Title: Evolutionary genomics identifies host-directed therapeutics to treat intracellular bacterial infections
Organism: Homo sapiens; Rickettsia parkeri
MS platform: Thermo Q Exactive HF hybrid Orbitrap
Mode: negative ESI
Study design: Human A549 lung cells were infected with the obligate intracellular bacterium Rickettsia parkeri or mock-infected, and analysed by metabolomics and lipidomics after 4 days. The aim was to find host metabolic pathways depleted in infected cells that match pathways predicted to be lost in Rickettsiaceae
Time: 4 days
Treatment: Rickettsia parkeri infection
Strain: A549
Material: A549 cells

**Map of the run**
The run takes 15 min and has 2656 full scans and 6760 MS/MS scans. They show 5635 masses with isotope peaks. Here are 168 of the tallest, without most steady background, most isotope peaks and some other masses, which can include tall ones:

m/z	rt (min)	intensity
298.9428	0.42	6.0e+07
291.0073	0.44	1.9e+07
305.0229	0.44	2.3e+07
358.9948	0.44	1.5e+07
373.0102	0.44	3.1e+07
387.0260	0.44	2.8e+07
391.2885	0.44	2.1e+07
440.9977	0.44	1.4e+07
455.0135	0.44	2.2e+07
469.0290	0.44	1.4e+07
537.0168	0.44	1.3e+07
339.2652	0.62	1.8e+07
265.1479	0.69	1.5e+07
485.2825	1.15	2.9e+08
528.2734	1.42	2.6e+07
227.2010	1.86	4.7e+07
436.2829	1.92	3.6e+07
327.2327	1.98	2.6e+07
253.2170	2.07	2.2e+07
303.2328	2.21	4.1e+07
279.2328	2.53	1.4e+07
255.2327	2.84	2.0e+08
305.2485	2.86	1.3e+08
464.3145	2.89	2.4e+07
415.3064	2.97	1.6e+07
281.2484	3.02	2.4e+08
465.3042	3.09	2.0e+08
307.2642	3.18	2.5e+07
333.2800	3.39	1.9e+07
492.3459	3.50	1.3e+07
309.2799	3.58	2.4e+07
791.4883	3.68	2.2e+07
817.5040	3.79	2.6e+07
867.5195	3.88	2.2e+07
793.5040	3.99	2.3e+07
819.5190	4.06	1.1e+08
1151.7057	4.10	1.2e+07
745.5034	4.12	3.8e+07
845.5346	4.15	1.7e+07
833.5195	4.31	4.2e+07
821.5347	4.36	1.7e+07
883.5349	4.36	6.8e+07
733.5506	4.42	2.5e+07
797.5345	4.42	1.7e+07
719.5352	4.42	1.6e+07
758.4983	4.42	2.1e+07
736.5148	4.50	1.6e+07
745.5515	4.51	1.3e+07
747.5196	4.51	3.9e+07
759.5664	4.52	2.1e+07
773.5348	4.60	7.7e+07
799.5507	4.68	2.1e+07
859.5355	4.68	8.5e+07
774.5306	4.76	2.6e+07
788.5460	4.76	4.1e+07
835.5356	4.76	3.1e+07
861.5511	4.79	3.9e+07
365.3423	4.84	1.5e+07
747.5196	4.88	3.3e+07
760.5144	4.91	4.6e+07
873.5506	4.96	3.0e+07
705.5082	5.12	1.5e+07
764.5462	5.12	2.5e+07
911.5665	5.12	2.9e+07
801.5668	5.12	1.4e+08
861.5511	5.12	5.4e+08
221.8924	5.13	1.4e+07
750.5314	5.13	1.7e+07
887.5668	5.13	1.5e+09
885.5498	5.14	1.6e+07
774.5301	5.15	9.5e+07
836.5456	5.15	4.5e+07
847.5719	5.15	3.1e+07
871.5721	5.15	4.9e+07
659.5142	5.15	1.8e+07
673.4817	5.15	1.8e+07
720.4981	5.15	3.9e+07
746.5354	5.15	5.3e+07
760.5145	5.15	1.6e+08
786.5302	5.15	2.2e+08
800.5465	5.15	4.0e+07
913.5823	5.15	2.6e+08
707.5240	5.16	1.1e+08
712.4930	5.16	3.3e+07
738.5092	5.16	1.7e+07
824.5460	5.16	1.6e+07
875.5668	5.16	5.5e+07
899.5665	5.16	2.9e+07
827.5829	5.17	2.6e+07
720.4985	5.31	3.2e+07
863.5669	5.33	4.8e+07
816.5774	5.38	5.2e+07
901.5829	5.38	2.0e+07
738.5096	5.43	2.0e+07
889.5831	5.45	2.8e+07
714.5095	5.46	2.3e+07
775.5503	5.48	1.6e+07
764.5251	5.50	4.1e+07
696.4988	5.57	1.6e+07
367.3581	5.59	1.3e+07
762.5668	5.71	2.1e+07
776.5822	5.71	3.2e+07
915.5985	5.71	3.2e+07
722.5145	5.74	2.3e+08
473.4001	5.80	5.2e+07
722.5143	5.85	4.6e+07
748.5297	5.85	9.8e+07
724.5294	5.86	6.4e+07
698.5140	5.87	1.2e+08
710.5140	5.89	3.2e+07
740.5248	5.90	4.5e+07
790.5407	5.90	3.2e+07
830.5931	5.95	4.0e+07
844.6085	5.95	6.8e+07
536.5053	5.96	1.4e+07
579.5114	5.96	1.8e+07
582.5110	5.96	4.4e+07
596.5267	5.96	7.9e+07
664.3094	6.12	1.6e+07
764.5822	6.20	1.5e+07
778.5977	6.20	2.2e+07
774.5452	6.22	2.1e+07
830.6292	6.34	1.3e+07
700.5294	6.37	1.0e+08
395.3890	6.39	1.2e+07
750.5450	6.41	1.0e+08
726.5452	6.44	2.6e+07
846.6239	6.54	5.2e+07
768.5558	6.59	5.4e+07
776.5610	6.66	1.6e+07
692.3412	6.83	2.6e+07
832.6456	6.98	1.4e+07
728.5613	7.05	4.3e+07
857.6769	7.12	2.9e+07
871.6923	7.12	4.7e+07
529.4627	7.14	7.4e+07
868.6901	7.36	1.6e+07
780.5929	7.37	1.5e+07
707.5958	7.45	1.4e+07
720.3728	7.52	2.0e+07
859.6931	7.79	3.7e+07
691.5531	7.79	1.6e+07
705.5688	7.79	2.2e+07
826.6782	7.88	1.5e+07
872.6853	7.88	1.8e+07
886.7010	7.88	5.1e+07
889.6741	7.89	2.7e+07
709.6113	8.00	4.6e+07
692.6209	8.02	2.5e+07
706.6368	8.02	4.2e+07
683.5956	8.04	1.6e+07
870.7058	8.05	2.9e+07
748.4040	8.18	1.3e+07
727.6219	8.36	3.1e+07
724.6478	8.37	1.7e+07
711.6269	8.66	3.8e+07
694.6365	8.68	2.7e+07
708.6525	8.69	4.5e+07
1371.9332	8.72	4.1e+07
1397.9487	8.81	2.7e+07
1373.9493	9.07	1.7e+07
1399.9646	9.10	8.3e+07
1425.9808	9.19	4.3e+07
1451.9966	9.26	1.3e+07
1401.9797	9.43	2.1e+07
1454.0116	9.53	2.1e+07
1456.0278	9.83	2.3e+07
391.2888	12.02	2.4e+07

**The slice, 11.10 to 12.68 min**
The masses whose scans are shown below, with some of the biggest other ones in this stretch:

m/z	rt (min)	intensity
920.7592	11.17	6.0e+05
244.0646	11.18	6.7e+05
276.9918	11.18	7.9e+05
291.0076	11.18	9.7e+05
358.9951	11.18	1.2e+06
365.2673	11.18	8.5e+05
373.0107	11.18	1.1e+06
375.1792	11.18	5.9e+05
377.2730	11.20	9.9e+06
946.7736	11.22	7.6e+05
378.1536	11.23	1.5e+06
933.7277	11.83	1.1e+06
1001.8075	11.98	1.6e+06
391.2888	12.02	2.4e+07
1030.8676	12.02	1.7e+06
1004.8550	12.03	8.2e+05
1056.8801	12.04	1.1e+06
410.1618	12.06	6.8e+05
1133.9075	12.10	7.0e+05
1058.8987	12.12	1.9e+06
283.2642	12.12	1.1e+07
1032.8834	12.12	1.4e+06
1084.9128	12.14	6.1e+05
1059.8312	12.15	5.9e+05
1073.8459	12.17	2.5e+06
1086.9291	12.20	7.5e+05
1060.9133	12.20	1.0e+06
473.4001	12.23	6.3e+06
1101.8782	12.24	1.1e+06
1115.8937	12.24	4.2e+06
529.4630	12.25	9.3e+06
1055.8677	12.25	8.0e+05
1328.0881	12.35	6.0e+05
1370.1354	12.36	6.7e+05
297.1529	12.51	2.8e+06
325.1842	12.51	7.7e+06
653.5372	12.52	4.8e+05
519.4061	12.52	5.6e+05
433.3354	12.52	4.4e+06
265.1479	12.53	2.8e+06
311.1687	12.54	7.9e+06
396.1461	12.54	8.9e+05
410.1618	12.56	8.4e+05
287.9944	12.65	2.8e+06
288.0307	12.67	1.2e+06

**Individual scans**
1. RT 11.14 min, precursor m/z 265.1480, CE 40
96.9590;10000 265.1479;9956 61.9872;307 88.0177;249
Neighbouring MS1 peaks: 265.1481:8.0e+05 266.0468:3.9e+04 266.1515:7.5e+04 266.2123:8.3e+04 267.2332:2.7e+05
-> Best ion formula, uncertain: C12H25O4S-. (p = 0.52).
Assigned peaks:
- 96.9590 HO4S-
- 265.1479 C12H25O4S- (precursor)

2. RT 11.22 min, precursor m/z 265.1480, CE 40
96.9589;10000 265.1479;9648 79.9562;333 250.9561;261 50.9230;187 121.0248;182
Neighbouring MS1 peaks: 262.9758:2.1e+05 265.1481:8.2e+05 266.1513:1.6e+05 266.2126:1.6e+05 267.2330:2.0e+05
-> Best ion formula, uncertain: C12H25O4S-.

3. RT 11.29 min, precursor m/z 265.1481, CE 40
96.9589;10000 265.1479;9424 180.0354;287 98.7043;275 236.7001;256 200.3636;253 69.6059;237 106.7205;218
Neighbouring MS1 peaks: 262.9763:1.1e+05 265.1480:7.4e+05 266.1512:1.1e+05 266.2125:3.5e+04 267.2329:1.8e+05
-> Ion formula C12H25O4S-; adduct and structure open. This scan alone may not settle the call.

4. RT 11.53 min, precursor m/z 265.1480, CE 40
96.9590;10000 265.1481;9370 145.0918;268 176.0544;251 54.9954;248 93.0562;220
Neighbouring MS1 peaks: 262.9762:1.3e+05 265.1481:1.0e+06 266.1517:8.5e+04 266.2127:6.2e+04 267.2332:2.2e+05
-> Best ion formula, uncertain: C12H25O4S-. (p = 0.52).
Assigned peaks:
- 96.9590 HO4S-
- 265.1481 C12H25O4S- (precursor)

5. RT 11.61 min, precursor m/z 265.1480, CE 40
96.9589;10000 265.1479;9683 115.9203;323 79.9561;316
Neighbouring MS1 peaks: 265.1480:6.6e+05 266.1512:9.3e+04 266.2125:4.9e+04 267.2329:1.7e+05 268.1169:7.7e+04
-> Best ion formula, uncertain: C12H25O4S-.

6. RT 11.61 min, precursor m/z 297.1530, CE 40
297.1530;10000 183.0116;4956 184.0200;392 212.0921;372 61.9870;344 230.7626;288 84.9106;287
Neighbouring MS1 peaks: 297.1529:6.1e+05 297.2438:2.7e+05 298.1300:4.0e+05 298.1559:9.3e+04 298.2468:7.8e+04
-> Reads as metal adduct ion. (p = 0.59)

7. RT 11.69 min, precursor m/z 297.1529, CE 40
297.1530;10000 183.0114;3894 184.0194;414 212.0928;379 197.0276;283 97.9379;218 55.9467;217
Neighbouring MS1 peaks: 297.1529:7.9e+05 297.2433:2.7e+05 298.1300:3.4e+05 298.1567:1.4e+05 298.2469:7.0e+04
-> Ion C16H25O3S-, likely [M-H]- of C16H26O3S; structure open. (p = 0.98). Likely class: Benzene and substituted derivatives.
Assigned peaks:
- 183.0114 C8H7O3S-
- 184.0194 C8H8O3S-•
- 197.0276 C9H9O3S-
- 297.1530 C16H25O3S- (precursor)
Structure candidates for C16H26O3S [M-H]-, most likely first:
- 4-decan-3-ylbenzenesulfonic acid, CCCCCCCC(CC)c1ccc(S(=O)(=O)O)cc1 19%
- 4-decan-2-ylbenzenesulfonic acid, CCCCCCCCC(C)c1ccc(S(=O)(=O)O)cc1 7%
- 4-decylbenzenesulfonic acid, CCCCCCCCCCc1ccc(S(=O)(=O)O)cc1 5%
- 4-decan-5-ylbenzenesulfonic acid, CCCCCC(CCCC)c1ccc(S(=O)(=O)O)cc1 4%
- C10-LAS, CCCCCCC(CCC)c1ccc(S(=O)(=O)O)cc1 4%
- not listed 61%

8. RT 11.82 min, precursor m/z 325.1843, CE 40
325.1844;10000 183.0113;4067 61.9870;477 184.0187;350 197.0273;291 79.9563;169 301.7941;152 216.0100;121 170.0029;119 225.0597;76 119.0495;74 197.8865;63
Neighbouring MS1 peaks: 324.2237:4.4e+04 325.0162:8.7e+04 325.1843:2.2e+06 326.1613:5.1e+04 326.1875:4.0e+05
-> Ion formula C18H29O3S-; adduct and structure open. (p = 1.00). Likely class: Benzene and substituted derivatives.
Assigned peaks:
- 183.0113 C8H7O3S-
- 197.0273 C9H9O3S-
- 325.1844 C18H29O3S- (precursor)

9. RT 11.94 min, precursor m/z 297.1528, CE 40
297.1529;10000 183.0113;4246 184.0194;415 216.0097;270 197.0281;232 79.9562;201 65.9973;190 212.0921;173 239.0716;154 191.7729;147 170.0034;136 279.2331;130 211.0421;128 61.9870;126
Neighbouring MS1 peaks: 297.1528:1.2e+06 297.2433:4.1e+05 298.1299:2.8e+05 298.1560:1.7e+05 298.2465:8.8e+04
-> Ion C16H25O3S-, likely [M-H]- of C16H26O3S; structure open. (p = 0.98). Likely class: Benzene and substituted derivatives.
Assigned peaks:
- 183.0113 C8H7O3S-
- 197.0281 C9H9O3S-
- 297.1529 C16H25O3S- (precursor)
Structure candidates for C16H26O3S [M-H]-, most likely first:
- 4-decan-3-ylbenzenesulfonic acid, CCCCCCCC(CC)c1ccc(S(=O)(=O)O)cc1 18%
- 4-decan-2-ylbenzenesulfonic acid, CCCCCCCCC(C)c1ccc(S(=O)(=O)O)cc1 7%
- 4-decylbenzenesulfonic acid, CCCCCCCCCCc1ccc(S(=O)(=O)O)cc1 5%
- 4-decan-5-ylbenzenesulfonic acid, CCCCCC(CCCC)c1ccc(S(=O)(=O)O)cc1 4%
- C10-LAS, CCCCCCC(CCC)c1ccc(S(=O)(=O)O)cc1 4%
- not listed 62%

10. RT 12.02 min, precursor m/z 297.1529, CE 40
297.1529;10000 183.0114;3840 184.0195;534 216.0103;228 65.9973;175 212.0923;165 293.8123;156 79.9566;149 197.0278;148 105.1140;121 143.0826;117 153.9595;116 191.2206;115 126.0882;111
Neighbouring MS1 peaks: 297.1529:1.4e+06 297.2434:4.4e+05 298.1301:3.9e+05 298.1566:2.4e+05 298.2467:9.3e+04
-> Ion C16H25O3S-, likely [M-H]- of C16H26O3S; structure open. (p = 0.97). Likely class: Benzene and substituted derivatives.
Assigned peaks:
- 183.0114 C8H7O3S-
- 184.0195 C8H8O3S-•
- 297.1529 C16H25O3S- (precursor)
Structure candidates for C16H26O3S [M-H]-, most likely first:
- 4-decan-3-ylbenzenesulfonic acid, CCCCCCCC(CC)c1ccc(S(=O)(=O)O)cc1 18%
- 4-decan-2-ylbenzenesulfonic acid, CCCCCCCCC(C)c1ccc(S(=O)(=O)O)cc1 7%
- 4-decylbenzenesulfonic acid, CCCCCCCCCCc1ccc(S(=O)(=O)O)cc1 5%
- 4-decan-5-ylbenzenesulfonic acid, CCCCCC(CCCC)c1ccc(S(=O)(=O)O)cc1 4%
- C10-LAS, CCCCCCC(CCC)c1ccc(S(=O)(=O)O)cc1 4%
- not listed 62%

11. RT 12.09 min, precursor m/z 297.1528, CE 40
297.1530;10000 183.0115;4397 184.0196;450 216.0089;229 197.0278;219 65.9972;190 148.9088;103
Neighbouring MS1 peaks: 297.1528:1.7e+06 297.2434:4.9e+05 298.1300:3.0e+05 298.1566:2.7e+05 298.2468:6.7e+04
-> Ion C16H25O3S-, likely [M-H]- of C16H26O3S; structure open. (p = 0.99). Likely class: Benzene and substituted derivatives.
Assigned peaks:
- 183.0115 C8H7O3S-
- 184.0196 C8H8O3S-•
- 197.0278 C9H9O3S-
- 297.1530 C16H25O3S- (precursor)
Structure candidates for C16H26O3S [M-H]-, most likely first:
- 4-decan-3-ylbenzenesulfonic acid, CCCCCCCC(CC)c1ccc(S(=O)(=O)O)cc1 19%
- 4-decan-2-ylbenzenesulfonic acid, CCCCCCCCC(C)c1ccc(S(=O)(=O)O)cc1 7%
- 4-decylbenzenesulfonic acid, CCCCCCCCCCc1ccc(S(=O)(=O)O)cc1 5%
- 4-decan-5-ylbenzenesulfonic acid, CCCCCC(CCCC)c1ccc(S(=O)(=O)O)cc1 4%
- C10-LAS, CCCCCCC(CCC)c1ccc(S(=O)(=O)O)cc1 4%
- not listed 61%

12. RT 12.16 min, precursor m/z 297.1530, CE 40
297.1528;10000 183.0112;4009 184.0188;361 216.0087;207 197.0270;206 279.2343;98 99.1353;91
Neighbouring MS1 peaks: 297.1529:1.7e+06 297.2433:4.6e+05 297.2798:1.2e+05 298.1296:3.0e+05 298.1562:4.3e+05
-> Ion C16H25O3S-, likely [M-H]- of C16H26O3S; structure open. (p = 0.99). Likely class: Benzene and substituted derivatives.
Assigned peaks:
- 183.0112 C8H7O3S-
- 197.0270 C9H9O3S-
- 297.1528 C16H25O3S- (precursor)
Structure candidates for C16H26O3S [M-H]-, most likely first:
- 4-decan-3-ylbenzenesulfonic acid, CCCCCCCC(CC)c1ccc(S(=O)(=O)O)cc1 19%
- 4-decan-2-ylbenzenesulfonic acid, CCCCCCCCC(C)c1ccc(S(=O)(=O)O)cc1 7%
- 4-decylbenzenesulfonic acid, CCCCCCCCCCc1ccc(S(=O)(=O)O)cc1 5%
- 4-decan-5-ylbenzenesulfonic acid, CCCCCC(CCCC)c1ccc(S(=O)(=O)O)cc1 4%
- C10-LAS, CCCCCCC(CCC)c1ccc(S(=O)(=O)O)cc1 4%
- not listed 61%

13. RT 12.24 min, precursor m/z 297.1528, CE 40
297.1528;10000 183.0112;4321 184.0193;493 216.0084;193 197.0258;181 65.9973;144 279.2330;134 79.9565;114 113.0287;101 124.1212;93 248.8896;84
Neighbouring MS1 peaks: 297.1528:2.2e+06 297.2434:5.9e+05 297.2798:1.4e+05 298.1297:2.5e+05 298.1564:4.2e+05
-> Ion C16H25O3S-, likely [M-H]- of C16H26O3S; structure open. (p = 0.99). Likely class: Benzene and substituted derivatives.
Assigned peaks:
- 183.0112 C8H7O3S-
- 184.0193 C8H8O3S-•
- 297.1528 C16H25O3S- (precursor)
Structure candidates for C16H26O3S [M-H]-, most likely first:
- 4-decan-3-ylbenzenesulfonic acid, CCCCCCCC(CC)c1ccc(S(=O)(=O)O)cc1 19%
- 4-decan-2-ylbenzenesulfonic acid, CCCCCCCCC(C)c1ccc(S(=O)(=O)O)cc1 7%
- 4-decylbenzenesulfonic acid, CCCCCCCCCCc1ccc(S(=O)(=O)O)cc1 5%
- 4-decan-5-ylbenzenesulfonic acid, CCCCCC(CCCC)c1ccc(S(=O)(=O)O)cc1 4%
- C10-LAS, CCCCCCC(CCC)c1ccc(S(=O)(=O)O)cc1 4%
- not listed 61%

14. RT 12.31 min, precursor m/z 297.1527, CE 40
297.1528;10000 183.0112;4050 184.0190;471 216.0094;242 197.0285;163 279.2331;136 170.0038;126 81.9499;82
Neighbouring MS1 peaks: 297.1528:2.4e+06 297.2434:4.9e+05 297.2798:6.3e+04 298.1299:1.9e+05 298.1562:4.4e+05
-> Ion C16H25O3S-, likely [M-H]- of C16H26O3S; structure open. (p = 0.99). Likely class: Benzene and substituted derivatives.
Assigned peaks:
- 183.0112 C8H7O3S-
- 184.0190 C8H8O3S-•
- 297.1528 C16H25O3S- (precursor)
Structure candidates for C16H26O3S [M-H]-, most likely first:
- 4-decan-3-ylbenzenesulfonic acid, CCCCCCCC(CC)c1ccc(S(=O)(=O)O)cc1 19%
- 4-decan-2-ylbenzenesulfonic acid, CCCCCCCCC(C)c1ccc(S(=O)(=O)O)cc1 7%
- 4-decylbenzenesulfonic acid, CCCCCCCCCCc1ccc(S(=O)(=O)O)cc1 5%
- 4-decan-5-ylbenzenesulfonic acid, CCCCCC(CCCC)c1ccc(S(=O)(=O)O)cc1 4%
- C10-LAS, CCCCCCC(CCC)c1ccc(S(=O)(=O)O)cc1 4%
- not listed 61%

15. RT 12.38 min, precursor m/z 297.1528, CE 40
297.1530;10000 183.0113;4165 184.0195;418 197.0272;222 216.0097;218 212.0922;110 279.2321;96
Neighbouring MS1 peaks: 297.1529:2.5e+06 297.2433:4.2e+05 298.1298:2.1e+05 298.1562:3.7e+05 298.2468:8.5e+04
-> Ion C16H25O3S-, likely [M-H]- of C16H26O3S; structure open. (p = 0.99). Likely class: Benzene and substituted derivatives.
Assigned peaks:
- 183.0113 C8H7O3S-
- 184.0195 C8H8O3S-•
- 197.0272 C9H9O3S-
- 297.1530 C16H25O3S- (precursor)
Structure candidates for C16H26O3S [M-H]-, most likely first:
- 4-decan-3-ylbenzenesulfonic acid, CCCCCCCC(CC)c1ccc(S(=O)(=O)O)cc1 19%
- 4-decan-2-ylbenzenesulfonic acid, CCCCCCCCC(C)c1ccc(S(=O)(=O)O)cc1 7%
- 4-decylbenzenesulfonic acid, CCCCCCCCCCc1ccc(S(=O)(=O)O)cc1 5%
- 4-decan-5-ylbenzenesulfonic acid, CCCCCC(CCCC)c1ccc(S(=O)(=O)O)cc1 4%
- C10-LAS, CCCCCCC(CCC)c1ccc(S(=O)(=O)O)cc1 4%
- not listed 61%

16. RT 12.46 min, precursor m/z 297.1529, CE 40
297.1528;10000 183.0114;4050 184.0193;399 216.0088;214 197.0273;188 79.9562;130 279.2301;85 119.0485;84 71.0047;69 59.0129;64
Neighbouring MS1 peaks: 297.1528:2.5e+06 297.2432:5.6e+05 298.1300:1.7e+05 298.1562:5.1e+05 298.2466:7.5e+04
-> Ion C16H25O3S-, likely [M-H]- of C16H26O3S; structure open. (p = 0.99). Likely class: Benzene and substituted derivatives.
Assigned peaks:
- 183.0114 C8H7O3S-
- 197.0273 C9H9O3S-
- 297.1528 C16H25O3S- (precursor)
Structure candidates for C16H26O3S [M-H]-, most likely first:
- 4-decan-3-ylbenzenesulfonic acid, CCCCCCCC(CC)c1ccc(S(=O)(=O)O)cc1 19%
- 4-decan-2-ylbenzenesulfonic acid, CCCCCCCCC(C)c1ccc(S(=O)(=O)O)cc1 7%
- 4-decylbenzenesulfonic acid, CCCCCCCCCCc1ccc(S(=O)(=O)O)cc1 5%
- 4-decan-5-ylbenzenesulfonic acid, CCCCCC(CCCC)c1ccc(S(=O)(=O)O)cc1 4%
- C10-LAS, CCCCCCC(CCC)c1ccc(S(=O)(=O)O)cc1 4%
- not listed 61%

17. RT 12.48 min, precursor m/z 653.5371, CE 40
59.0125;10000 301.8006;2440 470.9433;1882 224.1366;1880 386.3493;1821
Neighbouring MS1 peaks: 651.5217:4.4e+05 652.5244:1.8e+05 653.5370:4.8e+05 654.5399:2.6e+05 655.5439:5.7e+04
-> Best ion formula, uncertain: C39H73O7-. This scan alone may not settle the call.

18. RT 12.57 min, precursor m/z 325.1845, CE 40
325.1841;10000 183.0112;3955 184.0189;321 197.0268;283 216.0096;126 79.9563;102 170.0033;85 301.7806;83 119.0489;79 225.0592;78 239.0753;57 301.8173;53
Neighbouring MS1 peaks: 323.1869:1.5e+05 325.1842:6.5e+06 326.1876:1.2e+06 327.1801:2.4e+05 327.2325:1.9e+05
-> Tentatively 4-dodecan-6-ylbenzenesulfonic acid, CCCCCCC(CCCCC)c1ccc(S(=O)(=O)O)cc1 or a related isomer (C18H30O3S, [M-H]-). (p = 0.52). Likely class: Benzene and substituted derivatives.
Assigned peaks:
- 183.0112 C8H7O3S-
- 197.0268 C9H9O3S-
- 325.1841 C18H29O3S- (precursor)

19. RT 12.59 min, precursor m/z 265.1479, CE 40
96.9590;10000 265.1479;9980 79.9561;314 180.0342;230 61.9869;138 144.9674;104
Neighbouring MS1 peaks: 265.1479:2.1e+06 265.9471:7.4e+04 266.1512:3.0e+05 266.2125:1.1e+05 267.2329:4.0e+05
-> Likely Dodecyl sulfate, CCCCCCCCCCCCOS(=O)(=O)O or a close isomer (C12H26O4S, [M-H]-). (p = 0.74). Likely class: Organic sulfuric acids and derivatives. This scan alone may not settle the call.
Assigned peaks:
- 96.9590 HO4S-
- 265.1479 C12H25O4S- (precursor)

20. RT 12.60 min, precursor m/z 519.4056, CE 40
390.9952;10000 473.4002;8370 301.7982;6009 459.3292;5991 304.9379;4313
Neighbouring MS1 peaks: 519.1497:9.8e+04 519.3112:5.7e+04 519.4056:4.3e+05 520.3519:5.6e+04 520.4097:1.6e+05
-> Best ion formula, uncertain: C32H55O5-. Some main peaks are unassigned, so the spectrum may be mixed.

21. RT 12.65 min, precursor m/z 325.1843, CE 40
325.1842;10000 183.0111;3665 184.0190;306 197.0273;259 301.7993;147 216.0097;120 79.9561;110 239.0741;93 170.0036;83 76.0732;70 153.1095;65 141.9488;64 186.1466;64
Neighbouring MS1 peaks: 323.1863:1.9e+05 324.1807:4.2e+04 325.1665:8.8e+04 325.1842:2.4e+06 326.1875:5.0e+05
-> Tentatively 4-dodecan-6-ylbenzenesulfonic acid, CCCCCCC(CCCCC)c1ccc(S(=O)(=O)O)cc1 or a related isomer (C18H30O3S, [M-H]-). (p = 0.52). Likely class: Benzene and substituted derivatives.
Assigned peaks:
- 183.0111 C8H7O3S-
- 197.0273 C9H9O3S-
- 325.1842 C18H29O3S- (precursor)

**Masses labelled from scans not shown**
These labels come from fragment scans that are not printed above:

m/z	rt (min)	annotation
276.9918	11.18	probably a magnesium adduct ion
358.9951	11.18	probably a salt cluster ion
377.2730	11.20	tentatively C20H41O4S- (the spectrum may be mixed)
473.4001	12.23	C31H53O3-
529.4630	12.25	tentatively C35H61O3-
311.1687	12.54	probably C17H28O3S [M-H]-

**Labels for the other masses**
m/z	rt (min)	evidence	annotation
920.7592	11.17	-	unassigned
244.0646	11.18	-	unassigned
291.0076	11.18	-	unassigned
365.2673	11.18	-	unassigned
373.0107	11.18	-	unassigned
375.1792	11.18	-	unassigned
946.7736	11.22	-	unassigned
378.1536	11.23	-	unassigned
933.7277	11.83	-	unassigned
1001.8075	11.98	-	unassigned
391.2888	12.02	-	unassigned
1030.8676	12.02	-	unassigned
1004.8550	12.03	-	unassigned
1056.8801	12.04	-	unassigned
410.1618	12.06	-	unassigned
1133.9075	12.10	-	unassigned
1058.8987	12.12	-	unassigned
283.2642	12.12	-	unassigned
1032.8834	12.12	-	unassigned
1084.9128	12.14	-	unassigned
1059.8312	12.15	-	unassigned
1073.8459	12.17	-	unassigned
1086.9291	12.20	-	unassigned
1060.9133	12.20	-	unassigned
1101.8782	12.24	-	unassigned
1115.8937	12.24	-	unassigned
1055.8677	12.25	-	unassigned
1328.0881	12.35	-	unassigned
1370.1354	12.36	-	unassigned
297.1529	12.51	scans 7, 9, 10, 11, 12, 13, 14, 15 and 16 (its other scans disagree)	probably C16H26O3S [M-H]-
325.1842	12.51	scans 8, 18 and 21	tentatively 4-dodecan-6-ylbenzenesulfonic acid or an isomer, C18H30O3S [M-H]-, usually a lab contaminant
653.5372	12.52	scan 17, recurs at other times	tentatively C39H73O7- (perhaps background, or a peak's tail)
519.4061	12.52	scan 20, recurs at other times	tentatively C32H55O5- (the spectrum may be mixed) (perhaps background, or a peak's tail)
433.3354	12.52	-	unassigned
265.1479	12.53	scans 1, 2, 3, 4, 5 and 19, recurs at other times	likely Dodecyl sulfate or an isomer, C12H26O4S [M-H]-, usually a lab contaminant (perhaps background, or a peak's tail)
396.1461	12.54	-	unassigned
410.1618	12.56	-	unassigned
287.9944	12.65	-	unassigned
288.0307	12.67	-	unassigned